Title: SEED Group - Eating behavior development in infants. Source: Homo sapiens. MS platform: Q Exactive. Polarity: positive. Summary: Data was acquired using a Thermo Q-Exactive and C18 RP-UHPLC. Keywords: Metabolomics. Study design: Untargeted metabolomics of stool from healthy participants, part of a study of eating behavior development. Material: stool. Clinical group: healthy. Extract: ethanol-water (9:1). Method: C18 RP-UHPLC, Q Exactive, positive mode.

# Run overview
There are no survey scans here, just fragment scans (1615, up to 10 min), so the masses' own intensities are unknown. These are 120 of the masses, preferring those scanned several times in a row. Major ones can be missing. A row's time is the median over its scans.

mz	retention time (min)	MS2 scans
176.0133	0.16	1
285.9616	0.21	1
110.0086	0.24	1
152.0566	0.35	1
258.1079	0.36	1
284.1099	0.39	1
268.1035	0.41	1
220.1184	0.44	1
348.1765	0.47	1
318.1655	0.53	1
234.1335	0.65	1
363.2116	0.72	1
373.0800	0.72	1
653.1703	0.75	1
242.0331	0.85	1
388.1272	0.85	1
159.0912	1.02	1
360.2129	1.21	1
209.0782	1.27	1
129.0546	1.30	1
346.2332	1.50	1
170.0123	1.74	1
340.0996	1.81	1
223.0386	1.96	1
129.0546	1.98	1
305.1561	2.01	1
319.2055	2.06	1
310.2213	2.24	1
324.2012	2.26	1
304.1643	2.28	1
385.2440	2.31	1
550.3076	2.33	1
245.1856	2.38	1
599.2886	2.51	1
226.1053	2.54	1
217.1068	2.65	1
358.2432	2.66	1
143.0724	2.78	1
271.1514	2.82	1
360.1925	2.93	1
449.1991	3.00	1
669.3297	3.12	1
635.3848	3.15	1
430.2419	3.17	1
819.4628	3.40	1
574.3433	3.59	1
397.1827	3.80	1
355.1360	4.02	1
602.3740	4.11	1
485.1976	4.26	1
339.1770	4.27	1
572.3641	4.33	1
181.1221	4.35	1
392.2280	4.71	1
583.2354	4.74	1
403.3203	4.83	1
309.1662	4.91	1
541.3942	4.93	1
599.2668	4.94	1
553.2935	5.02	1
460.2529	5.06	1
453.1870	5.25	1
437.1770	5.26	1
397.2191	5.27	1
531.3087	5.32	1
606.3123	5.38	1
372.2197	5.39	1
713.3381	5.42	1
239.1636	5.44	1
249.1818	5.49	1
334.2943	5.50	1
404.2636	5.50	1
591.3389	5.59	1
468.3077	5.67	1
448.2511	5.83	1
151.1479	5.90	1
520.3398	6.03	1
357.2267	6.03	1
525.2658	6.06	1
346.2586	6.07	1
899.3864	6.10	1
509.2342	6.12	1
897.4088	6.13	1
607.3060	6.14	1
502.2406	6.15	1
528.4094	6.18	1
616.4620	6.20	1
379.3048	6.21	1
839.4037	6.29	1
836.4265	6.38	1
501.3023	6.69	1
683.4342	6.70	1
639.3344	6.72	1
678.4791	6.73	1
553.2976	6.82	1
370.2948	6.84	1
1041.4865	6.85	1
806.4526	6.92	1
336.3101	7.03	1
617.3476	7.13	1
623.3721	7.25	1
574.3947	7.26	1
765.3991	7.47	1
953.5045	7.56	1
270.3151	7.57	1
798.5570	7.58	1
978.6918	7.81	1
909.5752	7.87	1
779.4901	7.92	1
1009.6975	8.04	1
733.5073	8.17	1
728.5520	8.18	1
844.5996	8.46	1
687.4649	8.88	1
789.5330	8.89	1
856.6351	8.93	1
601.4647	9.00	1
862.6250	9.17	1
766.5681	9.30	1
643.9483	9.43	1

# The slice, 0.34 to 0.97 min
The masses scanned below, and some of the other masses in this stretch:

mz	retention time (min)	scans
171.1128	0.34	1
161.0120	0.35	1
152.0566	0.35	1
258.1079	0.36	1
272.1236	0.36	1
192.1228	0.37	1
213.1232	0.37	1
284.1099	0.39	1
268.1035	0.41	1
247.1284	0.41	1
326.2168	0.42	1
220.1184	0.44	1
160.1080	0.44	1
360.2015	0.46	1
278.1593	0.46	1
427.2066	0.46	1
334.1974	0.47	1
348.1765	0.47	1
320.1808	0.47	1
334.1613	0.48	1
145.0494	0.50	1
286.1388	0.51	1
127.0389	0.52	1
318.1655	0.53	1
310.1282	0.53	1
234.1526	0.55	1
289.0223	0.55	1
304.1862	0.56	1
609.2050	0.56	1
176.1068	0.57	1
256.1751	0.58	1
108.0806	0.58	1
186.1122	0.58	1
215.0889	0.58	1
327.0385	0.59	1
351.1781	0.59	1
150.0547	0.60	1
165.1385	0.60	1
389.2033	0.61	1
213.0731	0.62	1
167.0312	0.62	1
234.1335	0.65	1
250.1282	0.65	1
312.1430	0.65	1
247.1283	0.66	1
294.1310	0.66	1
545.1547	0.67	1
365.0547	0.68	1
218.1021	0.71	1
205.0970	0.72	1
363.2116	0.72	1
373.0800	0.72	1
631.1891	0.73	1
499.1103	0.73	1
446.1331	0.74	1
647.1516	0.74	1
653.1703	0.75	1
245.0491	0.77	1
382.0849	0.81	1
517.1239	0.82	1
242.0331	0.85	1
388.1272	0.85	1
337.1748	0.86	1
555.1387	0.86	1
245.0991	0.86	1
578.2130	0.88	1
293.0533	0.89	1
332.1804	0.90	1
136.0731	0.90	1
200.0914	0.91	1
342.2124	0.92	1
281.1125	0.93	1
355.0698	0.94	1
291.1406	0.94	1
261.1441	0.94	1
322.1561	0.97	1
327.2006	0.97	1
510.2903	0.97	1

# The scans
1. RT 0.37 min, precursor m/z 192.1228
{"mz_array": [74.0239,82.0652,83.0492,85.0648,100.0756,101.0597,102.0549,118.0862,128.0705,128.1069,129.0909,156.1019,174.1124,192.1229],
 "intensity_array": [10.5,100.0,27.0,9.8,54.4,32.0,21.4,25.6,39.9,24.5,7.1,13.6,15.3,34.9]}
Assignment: Likely formula C8H17NO4 ([M+H]+, ion C8H18NO4+). Likely class: Carboxylic acids and derivatives.
Annotated peaks:
74.0239: C2H4NO2+
82.0652: C5H8N+
83.0492: C5H7O+
85.0648: C5H9O+
100.0756: C5H10NO+ (loss of C3H8O3)
101.0597: C5H9O2+ (loss of C3H9NO2)
102.0549: C4H8NO2+ (loss of C4H10O2)
118.0862: C5H12NO2+ (loss of C3H6O2)
128.0705: C6H10NO2+
128.1069: C7H14NO+ (loss of CH2O2 + H2O)
129.0909: C7H13O2+ (loss of CH5NO2)
156.1019: C8H14NO2+ (loss of 2 H2O)
174.1124: C8H16NO3+ (loss of H2O)
192.1229: C8H18NO4+ (precursor)

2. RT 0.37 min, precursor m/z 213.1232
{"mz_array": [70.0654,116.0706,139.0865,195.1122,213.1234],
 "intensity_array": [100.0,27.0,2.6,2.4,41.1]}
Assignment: [M+H]+ of C10H16N2O3; probably Pro-Pro, O=C(O)C1CCCN1C(=O)C1CCCN1 or a near isomer. Likely class: Carboxylic acids and derivatives.
Annotated peaks:
70.0654: C4H8N+
116.0706: C5H10NO2+ (loss of C5H7NO)
213.1234: C10H17N2O3+ (precursor)

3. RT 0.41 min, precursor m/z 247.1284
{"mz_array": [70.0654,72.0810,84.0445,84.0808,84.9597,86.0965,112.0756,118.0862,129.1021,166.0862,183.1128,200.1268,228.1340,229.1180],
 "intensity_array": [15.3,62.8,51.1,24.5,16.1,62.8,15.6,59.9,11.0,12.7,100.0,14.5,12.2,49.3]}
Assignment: The ion is C10H19N2O5+. Likely class: Carboxylic acids and derivatives.
Annotated peaks:
70.0654: C4H8N+
72.0810: C4H10N+
84.0445: C4H6NO+
84.0808: C5H10N+
86.0965: C5H12N+
112.0756: C6H10NO+
118.0862: C5H12NO2+
129.1021: C6H13N2O+
166.0862: C9H12NO2+
183.1128: C9H15N2O2+ (loss of CH2O2 + H2O)
229.1180: C10H17N2O4+ (loss of H2O)

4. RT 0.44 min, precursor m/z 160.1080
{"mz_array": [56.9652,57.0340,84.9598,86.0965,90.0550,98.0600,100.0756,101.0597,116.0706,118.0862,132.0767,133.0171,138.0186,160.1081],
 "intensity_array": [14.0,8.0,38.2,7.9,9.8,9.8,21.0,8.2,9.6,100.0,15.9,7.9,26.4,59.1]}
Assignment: Ion formula probably C6H14N3O2+.
Annotated peaks:
57.0340: C3H5O+
86.0965: C5H12N+ (loss of CH2N2O2)
90.0550: C3H8NO2+ (loss of C3H6N2)
98.0600: C5H8NO+ (loss of CH6N2O)
100.0756: C5H10NO+ (loss of CH4N2O)
101.0597: C5H9O2+ (loss of CH5N3)
116.0706: C5H10NO2+ (loss of CH4N2)
118.0862: C5H12NO2+ (loss of CH2N2)
132.0767: C4H10N3O2+ (loss of C2H4)
160.1081: C6H14N3O2+ (precursor)

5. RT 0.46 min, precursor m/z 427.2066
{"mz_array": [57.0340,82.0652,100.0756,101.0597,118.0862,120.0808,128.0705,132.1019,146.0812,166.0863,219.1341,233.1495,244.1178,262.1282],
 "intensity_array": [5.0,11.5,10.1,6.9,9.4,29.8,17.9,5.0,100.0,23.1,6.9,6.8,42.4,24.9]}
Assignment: Ion formula probably C20H31N2O8+. Likely class: Carboxylic acids and derivatives.
Annotated peaks:
57.0340: C3H5O+
82.0652: C5H8N+
100.0756: C5H10NO+
101.0597: C5H9O2+
118.0862: C5H12NO2+
120.0808: C8H10N+
128.0705: C6H10NO2+
132.1019: C6H14NO2+
146.0812: C6H12NO3+
166.0863: C9H12NO2+
219.1341: C9H19N2O4+
233.1495: C10H21N2O4+
244.1178: C11H18NO5+
262.1282: C11H20NO6+

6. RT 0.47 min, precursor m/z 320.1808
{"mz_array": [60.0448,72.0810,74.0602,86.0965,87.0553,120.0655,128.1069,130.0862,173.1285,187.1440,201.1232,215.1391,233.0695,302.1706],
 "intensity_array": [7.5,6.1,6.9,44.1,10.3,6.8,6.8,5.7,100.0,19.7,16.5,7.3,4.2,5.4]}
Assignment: Likely formula C13H25N3O6 ([M+H]+, ion C13H26N3O6+). Likely class: Polypeptides.
Annotated peaks:
60.0448: C2H6NO+
72.0810: C4H10N+
74.0602: C3H8NO+
86.0965: C5H12N+
87.0553: C3H7N2O+
120.0655: C4H10NO3+
128.1069: C7H14NO+
130.0862: C6H12NO2+
173.1285: C8H17N2O2+
187.1440: C9H19N2O2+
201.1232: C9H17N2O3+
215.1391: C10H19N2O3+
302.1706: C13H24N3O5+ (loss of H2O)

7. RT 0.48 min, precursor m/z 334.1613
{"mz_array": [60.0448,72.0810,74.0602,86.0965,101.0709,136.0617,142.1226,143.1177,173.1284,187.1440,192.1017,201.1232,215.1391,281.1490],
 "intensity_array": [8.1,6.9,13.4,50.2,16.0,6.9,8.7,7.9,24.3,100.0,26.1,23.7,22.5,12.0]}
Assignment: Likely formula C13H23N3O7 ([M+H]+, ion C13H24N3O7+). A better scan would help confirm this.
Annotated peaks:
60.0448: C2H6NO+
72.0810: C4H10N+
74.0602: C3H8NO+
86.0965: C5H12N+
101.0709: C4H9N2O+
142.1226: C8H16NO+
143.1177: C7H15N2O+
173.1284: C8H17N2O2+
187.1440: C9H19N2O2+
192.1017: C11H14NO2+
201.1232: C9H17N2O3+
215.1391: C10H19N2O3+
Structure candidates for C13H23N3O7 [M+H]+, most likely first:
Ser-Glu-Val, CC(C)C(NC(=O)C(CCC(=O)O)NC(=O)C(N)CO)C(=O)O 17%
Asp-Thr-Val, CC(C)C(NC(=O)C(NC(=O)C(N)CC(=O)O)C(C)O)C(=O)O 3%
none of these 80%

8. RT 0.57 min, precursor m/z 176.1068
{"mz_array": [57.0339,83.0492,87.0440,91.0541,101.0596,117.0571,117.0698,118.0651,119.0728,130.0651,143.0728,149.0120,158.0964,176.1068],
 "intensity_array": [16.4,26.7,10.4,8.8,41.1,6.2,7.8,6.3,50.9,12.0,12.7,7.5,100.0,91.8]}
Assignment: The ion is C11H14NO+.
Annotated peaks:
57.0339: C3H5O+
83.0492: C5H7O+ (loss of C6H7N)
91.0541: C7H7+ (loss of C4H7NO)
117.0698: C9H9+ (loss of C2H5NO)
118.0651: C8H8N+ (loss of C3H6O)
119.0728: C8H9N+•
130.0651: C9H8N+ (loss of C2H6O)
143.0728: C10H9N+•
158.0964: C11H12N+ (loss of H2O)
176.1068: C11H14NO+ (precursor)

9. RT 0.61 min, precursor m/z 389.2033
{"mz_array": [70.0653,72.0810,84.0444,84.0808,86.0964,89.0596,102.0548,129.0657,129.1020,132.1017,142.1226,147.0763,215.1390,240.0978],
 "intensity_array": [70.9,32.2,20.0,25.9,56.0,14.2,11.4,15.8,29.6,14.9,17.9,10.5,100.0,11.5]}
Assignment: Likely formula C16H28N4O7 ([M+H]+, ion C16H29N4O7+).
Annotated peaks:
70.0653: C4H8N+
72.0810: C4H10N+
84.0444: C4H6NO+
84.0808: C5H10N+
86.0964: C5H12N+
89.0596: C4H9O2+
102.0548: C4H8NO2+
129.0657: C5H9N2O2+
129.1020: C6H13N2O+
132.1017: C6H14NO2+
142.1226: C8H16NO+
147.0763: C5H11N2O3+
215.1390: C10H19N2O3+
240.0978: C10H14N3O4+

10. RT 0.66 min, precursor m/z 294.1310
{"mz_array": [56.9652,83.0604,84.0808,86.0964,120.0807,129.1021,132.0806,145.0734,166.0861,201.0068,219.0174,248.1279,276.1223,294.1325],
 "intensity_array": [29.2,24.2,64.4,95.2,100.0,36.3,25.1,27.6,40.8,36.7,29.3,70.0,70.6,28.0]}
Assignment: Ion formula probably C13H21NNaO5+. This ion alone may not settle the call.
Annotated peaks:
84.0808: C5H10N+
86.0964: C5H12N+
120.0807: C8H10N+
132.0806: C9H10N+
166.0861: C9H12NO2+
294.1325: C13H21NNaO5+ (precursor)

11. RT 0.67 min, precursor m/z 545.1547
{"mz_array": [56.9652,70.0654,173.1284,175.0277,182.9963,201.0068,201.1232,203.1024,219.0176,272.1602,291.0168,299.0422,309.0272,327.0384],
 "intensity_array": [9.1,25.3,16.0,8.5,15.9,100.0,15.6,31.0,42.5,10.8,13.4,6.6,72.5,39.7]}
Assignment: Fragments with one fitting formula: 173.1284 C8H17N2O2+, 70.0654 C4H8N+. Possible markers: 70.0654 (proline immonium). Formula: undetermined. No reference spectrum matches.

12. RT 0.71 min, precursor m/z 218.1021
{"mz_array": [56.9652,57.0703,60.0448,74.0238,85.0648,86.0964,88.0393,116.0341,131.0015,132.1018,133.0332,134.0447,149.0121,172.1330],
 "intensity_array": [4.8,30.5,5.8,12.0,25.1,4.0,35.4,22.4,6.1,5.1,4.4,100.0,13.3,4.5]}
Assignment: Likely formula C9H15NO5 ([M+H]+, ion C9H16NO5+). Likely class: Carboxylic acids and derivatives.
Annotated peaks:
57.0703: C4H9+
60.0448: C2H6NO+
74.0238: C2H4NO2+
85.0648: C5H9O+
86.0964: C5H12N+
88.0393: C3H6NO2+
116.0341: C4H6NO3+
132.1018: C6H14NO2+ (loss of C3H2O3)
134.0447: C4H8NO4+ (loss of C5H8O)
Structure candidates for C9H15NO5 [M+H]+, most likely first:
2-(pentanoylamino)butanedioic acid, CCCCC(=O)NC(CC(=O)O)C(=O)O (in silico) 23%
none of these 77%

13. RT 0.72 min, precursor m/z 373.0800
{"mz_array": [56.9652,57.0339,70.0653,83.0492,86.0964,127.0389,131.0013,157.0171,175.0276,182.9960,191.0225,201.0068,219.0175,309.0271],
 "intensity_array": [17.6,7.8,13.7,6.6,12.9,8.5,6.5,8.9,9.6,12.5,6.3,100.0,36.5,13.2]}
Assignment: Fragments with one fitting formula: 127.0389 C6H7O3+, 86.0964 C5H12N+, 83.0492 C5H7O+, 70.0653 C4H8N+, 57.0339 C3H5O+. Formula: undetermined. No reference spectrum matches.

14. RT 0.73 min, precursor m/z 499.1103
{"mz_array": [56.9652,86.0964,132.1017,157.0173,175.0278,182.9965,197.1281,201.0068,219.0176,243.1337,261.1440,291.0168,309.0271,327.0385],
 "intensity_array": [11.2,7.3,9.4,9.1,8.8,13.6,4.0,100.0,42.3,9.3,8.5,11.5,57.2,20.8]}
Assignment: Fragments with one fitting formula: 132.1017 C6H14NO2+, 86.0964 C5H12N+. Formula: undetermined. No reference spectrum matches.

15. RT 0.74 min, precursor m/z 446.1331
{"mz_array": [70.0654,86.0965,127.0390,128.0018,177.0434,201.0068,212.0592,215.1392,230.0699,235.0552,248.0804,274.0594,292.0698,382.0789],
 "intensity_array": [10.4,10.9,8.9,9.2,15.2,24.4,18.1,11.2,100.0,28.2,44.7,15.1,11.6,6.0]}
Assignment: Fragments with one fitting formula: 127.0390 C6H7O3+, 86.0965 C5H12N+, 70.0654 C4H8N+. Formula: undetermined. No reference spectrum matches.

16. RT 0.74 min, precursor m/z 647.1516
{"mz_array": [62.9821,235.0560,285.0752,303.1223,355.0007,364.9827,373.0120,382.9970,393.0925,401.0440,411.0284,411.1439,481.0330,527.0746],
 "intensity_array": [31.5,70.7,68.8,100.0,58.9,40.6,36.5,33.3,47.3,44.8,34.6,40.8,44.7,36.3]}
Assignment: Formula: undetermined. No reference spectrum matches.

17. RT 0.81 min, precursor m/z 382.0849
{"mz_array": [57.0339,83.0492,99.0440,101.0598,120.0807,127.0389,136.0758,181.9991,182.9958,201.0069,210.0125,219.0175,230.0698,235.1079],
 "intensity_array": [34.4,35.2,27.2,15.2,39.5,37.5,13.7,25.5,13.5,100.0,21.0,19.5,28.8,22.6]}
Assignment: Fragments with one fitting formula: 136.0758 C8H10NO+, 127.0389 C6H7O3+, 120.0807 C8H10N+, 101.0598 C5H9O2+, 99.0440 C5H7O2+, 83.0492 C5H7O+, 57.0339 C3H5O+. Possible markers: 120.0807 (phenylalanine immonium). Formula: undetermined. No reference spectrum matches.

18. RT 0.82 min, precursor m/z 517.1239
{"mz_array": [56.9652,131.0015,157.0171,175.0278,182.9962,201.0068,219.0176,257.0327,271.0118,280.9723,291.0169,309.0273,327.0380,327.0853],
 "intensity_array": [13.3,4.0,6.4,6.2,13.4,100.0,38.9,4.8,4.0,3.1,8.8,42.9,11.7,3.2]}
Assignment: Candidate ion formulas, none certain: C22H26N2NaO9S+, score 0.16. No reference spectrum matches.

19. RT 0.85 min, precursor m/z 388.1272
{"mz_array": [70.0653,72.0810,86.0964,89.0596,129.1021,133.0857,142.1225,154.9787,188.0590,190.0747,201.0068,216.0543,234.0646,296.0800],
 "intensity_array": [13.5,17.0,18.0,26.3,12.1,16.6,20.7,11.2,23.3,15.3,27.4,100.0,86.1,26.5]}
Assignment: Fragments with one fitting formula: 142.1225 C8H16NO+, 129.1021 C6H13N2O+, 89.0596 C4H9O2+, 86.0964 C5H12N+, 72.0810 C4H10N+, 70.0653 C4H8N+. Possible markers: 89.0596 (polyethylene glycol unit), 86.0964 (leucine or isoleucine immonium). Formula: undetermined. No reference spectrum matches.

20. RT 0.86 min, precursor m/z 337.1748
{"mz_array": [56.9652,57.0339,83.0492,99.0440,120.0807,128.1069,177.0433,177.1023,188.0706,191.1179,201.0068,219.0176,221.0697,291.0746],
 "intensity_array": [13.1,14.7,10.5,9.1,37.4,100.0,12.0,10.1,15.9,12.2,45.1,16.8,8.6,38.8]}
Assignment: Ion formula probably C17H25N2O5+. This ion alone may not settle the call.
Annotated peaks:
57.0339: C3H5O+
83.0492: C5H7O+
99.0440: C5H7O2+
120.0807: C8H10N+
128.1069: C7H14NO+
177.1023: C10H13N2O+
188.0706: C11H10NO2+
191.1179: C11H15N2O+

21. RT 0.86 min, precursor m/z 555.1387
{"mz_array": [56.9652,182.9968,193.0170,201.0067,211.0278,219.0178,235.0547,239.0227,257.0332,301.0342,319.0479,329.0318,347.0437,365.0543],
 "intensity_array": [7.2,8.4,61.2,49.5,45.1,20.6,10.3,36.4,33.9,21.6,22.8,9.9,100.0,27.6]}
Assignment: Candidate ion formulas, none certain: C22H27N4O11S+, score 0.12. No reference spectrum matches.

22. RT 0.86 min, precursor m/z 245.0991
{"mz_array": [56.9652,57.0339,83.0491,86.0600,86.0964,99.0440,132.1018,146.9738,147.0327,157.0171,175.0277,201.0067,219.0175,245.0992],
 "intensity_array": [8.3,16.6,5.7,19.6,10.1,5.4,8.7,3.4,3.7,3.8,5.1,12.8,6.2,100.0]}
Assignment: Fragments with one fitting formula: 86.0964 C5H12N+, 86.0600 C4H8NO+, 83.0491 C5H7O+, 57.0339 C3H5O+. Possible markers: 86.0964 (leucine or isoleucine immonium). Formula: undetermined. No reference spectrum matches.

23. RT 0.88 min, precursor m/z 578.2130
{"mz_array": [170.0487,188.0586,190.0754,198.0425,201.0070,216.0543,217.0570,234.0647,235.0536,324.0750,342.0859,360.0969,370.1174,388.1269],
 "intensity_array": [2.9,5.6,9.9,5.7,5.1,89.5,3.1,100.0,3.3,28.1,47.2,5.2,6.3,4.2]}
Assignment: Candidate ion formulas, none certain: C25H37N3NaO9S+, score 0.10. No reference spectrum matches.

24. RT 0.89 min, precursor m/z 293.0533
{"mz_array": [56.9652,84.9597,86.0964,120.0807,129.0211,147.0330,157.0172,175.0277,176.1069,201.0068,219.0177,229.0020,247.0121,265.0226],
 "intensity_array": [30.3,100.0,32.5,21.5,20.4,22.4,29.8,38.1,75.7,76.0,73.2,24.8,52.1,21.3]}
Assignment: Probably not a sample metabolite as such: calcium adduct ion, CaC9H17O8+.

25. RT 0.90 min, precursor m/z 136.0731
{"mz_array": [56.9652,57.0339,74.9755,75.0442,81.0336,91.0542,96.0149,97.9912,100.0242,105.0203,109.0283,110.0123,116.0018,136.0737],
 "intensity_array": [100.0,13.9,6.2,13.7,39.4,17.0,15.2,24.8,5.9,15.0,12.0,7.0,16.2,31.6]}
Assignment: The ion is C6H11NNaO+. This ion alone may not settle the call. Some main peaks are unassigned, so the spectrum may be mixed.

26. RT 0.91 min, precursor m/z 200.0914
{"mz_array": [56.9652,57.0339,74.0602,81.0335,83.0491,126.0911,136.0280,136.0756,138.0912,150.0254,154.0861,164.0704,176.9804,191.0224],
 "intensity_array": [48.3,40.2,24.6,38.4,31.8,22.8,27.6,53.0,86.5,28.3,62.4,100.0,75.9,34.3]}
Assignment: The ion is C9H14NO4+.
Annotated peaks:
57.0339: C3H5O+
74.0602: C3H8NO+
81.0335: C5H5O+
83.0491: C5H7O+
126.0911: C7H12NO+ (loss of C2H2O3)
136.0756: C8H10NO+ (loss of CH2O2 + H2O)
138.0912: C8H12NO+ (loss of CH2O3)
154.0861: C8H12NO2+ (loss of CH2O2)
164.0704: C9H10NO2+ (loss of 2 H2O)
Structure candidates for C9H13NO4 [M+H]+, most likely first:
Anticapsin, NC(CC1CCC(=O)C2OC12)C(=O)O 14%
none of these 86%

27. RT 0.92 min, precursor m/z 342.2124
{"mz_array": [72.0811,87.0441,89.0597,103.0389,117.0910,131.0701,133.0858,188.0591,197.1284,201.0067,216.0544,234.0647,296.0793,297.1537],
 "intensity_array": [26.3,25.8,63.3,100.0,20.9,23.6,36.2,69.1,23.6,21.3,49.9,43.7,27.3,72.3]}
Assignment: Ion formula probably C14H32NO8+. A better scan would help confirm this.
Annotated peaks:
87.0441: C4H7O2+
89.0597: C4H9O2+
103.0389: C4H7O3+
117.0910: C6H13O2+
131.0701: C6H11O3+
297.1537: C12H25O8+ (loss of C2H7N)

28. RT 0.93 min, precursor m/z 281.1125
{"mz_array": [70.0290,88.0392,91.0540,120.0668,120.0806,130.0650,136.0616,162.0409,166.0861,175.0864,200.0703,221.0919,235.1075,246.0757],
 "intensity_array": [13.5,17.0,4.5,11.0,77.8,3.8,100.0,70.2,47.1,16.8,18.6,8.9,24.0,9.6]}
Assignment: The ion is C13H17N2O5+. Likely class: Carboxylic acids and derivatives.
Annotated peaks:
70.0290: C3H4NO+
88.0392: C3H6NO2+
91.0540: C7H7+
120.0806: C8H10N+
166.0861: C9H12NO2+
175.0864: C10H11N2O+
200.0703: C12H10NO2+
221.0919: C11H13N2O3+ (loss of C2H4O2)
235.1075: C12H15N2O3+ (loss of CH2O2)
246.0757: C13H12NO4+ (loss of H2O + NH3)

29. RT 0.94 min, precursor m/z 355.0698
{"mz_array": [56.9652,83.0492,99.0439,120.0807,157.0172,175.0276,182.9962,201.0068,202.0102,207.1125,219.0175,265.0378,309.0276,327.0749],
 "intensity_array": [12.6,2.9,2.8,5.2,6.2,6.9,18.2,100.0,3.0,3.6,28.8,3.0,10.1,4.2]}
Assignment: Reads as metal adduct ion.

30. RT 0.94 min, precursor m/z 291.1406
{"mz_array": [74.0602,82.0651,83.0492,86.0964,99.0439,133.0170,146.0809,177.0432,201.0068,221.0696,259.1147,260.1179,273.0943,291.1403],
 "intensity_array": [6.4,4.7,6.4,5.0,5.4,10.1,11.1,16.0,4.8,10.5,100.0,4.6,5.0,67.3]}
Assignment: Likely formula C11H24O7 ([M+Na]+, ion C11H24NaO7+). This ion alone may not settle the call.
Annotated peaks:
83.0492: C5H7O+
99.0439: C5H7O2+
259.1147: C10H20NaO6+ (loss of CH4O)
291.1403: C11H24NaO7+ (precursor)

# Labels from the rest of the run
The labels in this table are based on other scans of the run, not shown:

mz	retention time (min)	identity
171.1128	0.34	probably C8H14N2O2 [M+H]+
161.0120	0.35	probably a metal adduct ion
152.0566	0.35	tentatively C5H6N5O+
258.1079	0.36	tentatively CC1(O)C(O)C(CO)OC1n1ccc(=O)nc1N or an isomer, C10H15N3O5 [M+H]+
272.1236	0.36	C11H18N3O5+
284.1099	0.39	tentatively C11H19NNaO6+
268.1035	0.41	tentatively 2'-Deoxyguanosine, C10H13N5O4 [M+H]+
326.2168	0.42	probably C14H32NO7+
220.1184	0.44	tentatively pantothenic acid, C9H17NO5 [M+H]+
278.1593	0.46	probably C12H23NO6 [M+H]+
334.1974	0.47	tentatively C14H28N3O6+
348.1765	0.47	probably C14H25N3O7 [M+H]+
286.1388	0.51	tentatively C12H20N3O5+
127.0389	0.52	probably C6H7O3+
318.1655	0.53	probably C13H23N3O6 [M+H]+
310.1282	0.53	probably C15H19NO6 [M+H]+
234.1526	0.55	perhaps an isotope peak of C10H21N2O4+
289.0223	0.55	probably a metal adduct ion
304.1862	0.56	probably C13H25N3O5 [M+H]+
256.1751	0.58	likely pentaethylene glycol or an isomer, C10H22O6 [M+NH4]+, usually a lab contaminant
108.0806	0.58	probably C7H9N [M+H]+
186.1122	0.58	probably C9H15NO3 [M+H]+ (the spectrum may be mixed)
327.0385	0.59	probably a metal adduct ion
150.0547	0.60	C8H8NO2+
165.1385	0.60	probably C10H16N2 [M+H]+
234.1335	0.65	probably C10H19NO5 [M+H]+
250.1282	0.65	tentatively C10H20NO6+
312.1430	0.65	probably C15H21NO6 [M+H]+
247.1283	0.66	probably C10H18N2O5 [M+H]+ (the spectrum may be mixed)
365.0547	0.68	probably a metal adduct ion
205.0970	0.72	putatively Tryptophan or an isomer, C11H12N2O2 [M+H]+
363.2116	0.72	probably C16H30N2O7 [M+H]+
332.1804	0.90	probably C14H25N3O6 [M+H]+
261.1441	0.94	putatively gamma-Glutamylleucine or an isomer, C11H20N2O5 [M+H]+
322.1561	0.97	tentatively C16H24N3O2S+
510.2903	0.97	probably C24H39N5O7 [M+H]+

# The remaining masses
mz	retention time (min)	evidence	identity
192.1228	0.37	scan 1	probably C8H17NO4 [M+H]+
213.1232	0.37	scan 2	likely Pro-Pro or an isomer, C10H16N2O3 [M+H]+
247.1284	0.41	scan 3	C10H19N2O5+
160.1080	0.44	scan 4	tentatively C6H14N3O2+
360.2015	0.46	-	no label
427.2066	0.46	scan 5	tentatively C20H31N2O8+
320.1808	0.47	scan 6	probably C13H25N3O6 [M+H]+
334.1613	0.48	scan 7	probably C13H23N3O7 [M+H]+
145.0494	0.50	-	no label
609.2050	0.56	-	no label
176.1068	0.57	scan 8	C11H14NO+
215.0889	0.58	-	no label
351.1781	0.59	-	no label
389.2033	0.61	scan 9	probably C16H28N4O7 [M+H]+
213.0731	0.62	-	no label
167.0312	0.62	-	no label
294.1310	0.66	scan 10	tentatively C13H21NNaO5+
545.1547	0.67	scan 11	no label
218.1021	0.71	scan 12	probably C9H15NO5 [M+H]+
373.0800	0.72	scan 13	no label
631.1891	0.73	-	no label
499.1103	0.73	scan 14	no label
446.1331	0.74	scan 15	no label
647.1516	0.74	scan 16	no label
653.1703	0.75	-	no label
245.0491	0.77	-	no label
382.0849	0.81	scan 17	no label
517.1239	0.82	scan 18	no label
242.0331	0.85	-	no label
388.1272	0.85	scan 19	no label
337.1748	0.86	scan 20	tentatively C17H25N2O5+
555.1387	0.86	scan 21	no label
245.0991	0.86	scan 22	no label
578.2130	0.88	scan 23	no label
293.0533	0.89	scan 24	probably a calcium adduct ion
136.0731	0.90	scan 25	probably C6H11NNaO+ (the spectrum may be mixed)
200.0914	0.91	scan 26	C9H14NO4+
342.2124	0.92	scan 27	tentatively C14H32NO8+
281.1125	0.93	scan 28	C13H17N2O5+
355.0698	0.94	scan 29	probably a metal adduct ion
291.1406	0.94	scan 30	probably C11H24O7 [M+Na]+
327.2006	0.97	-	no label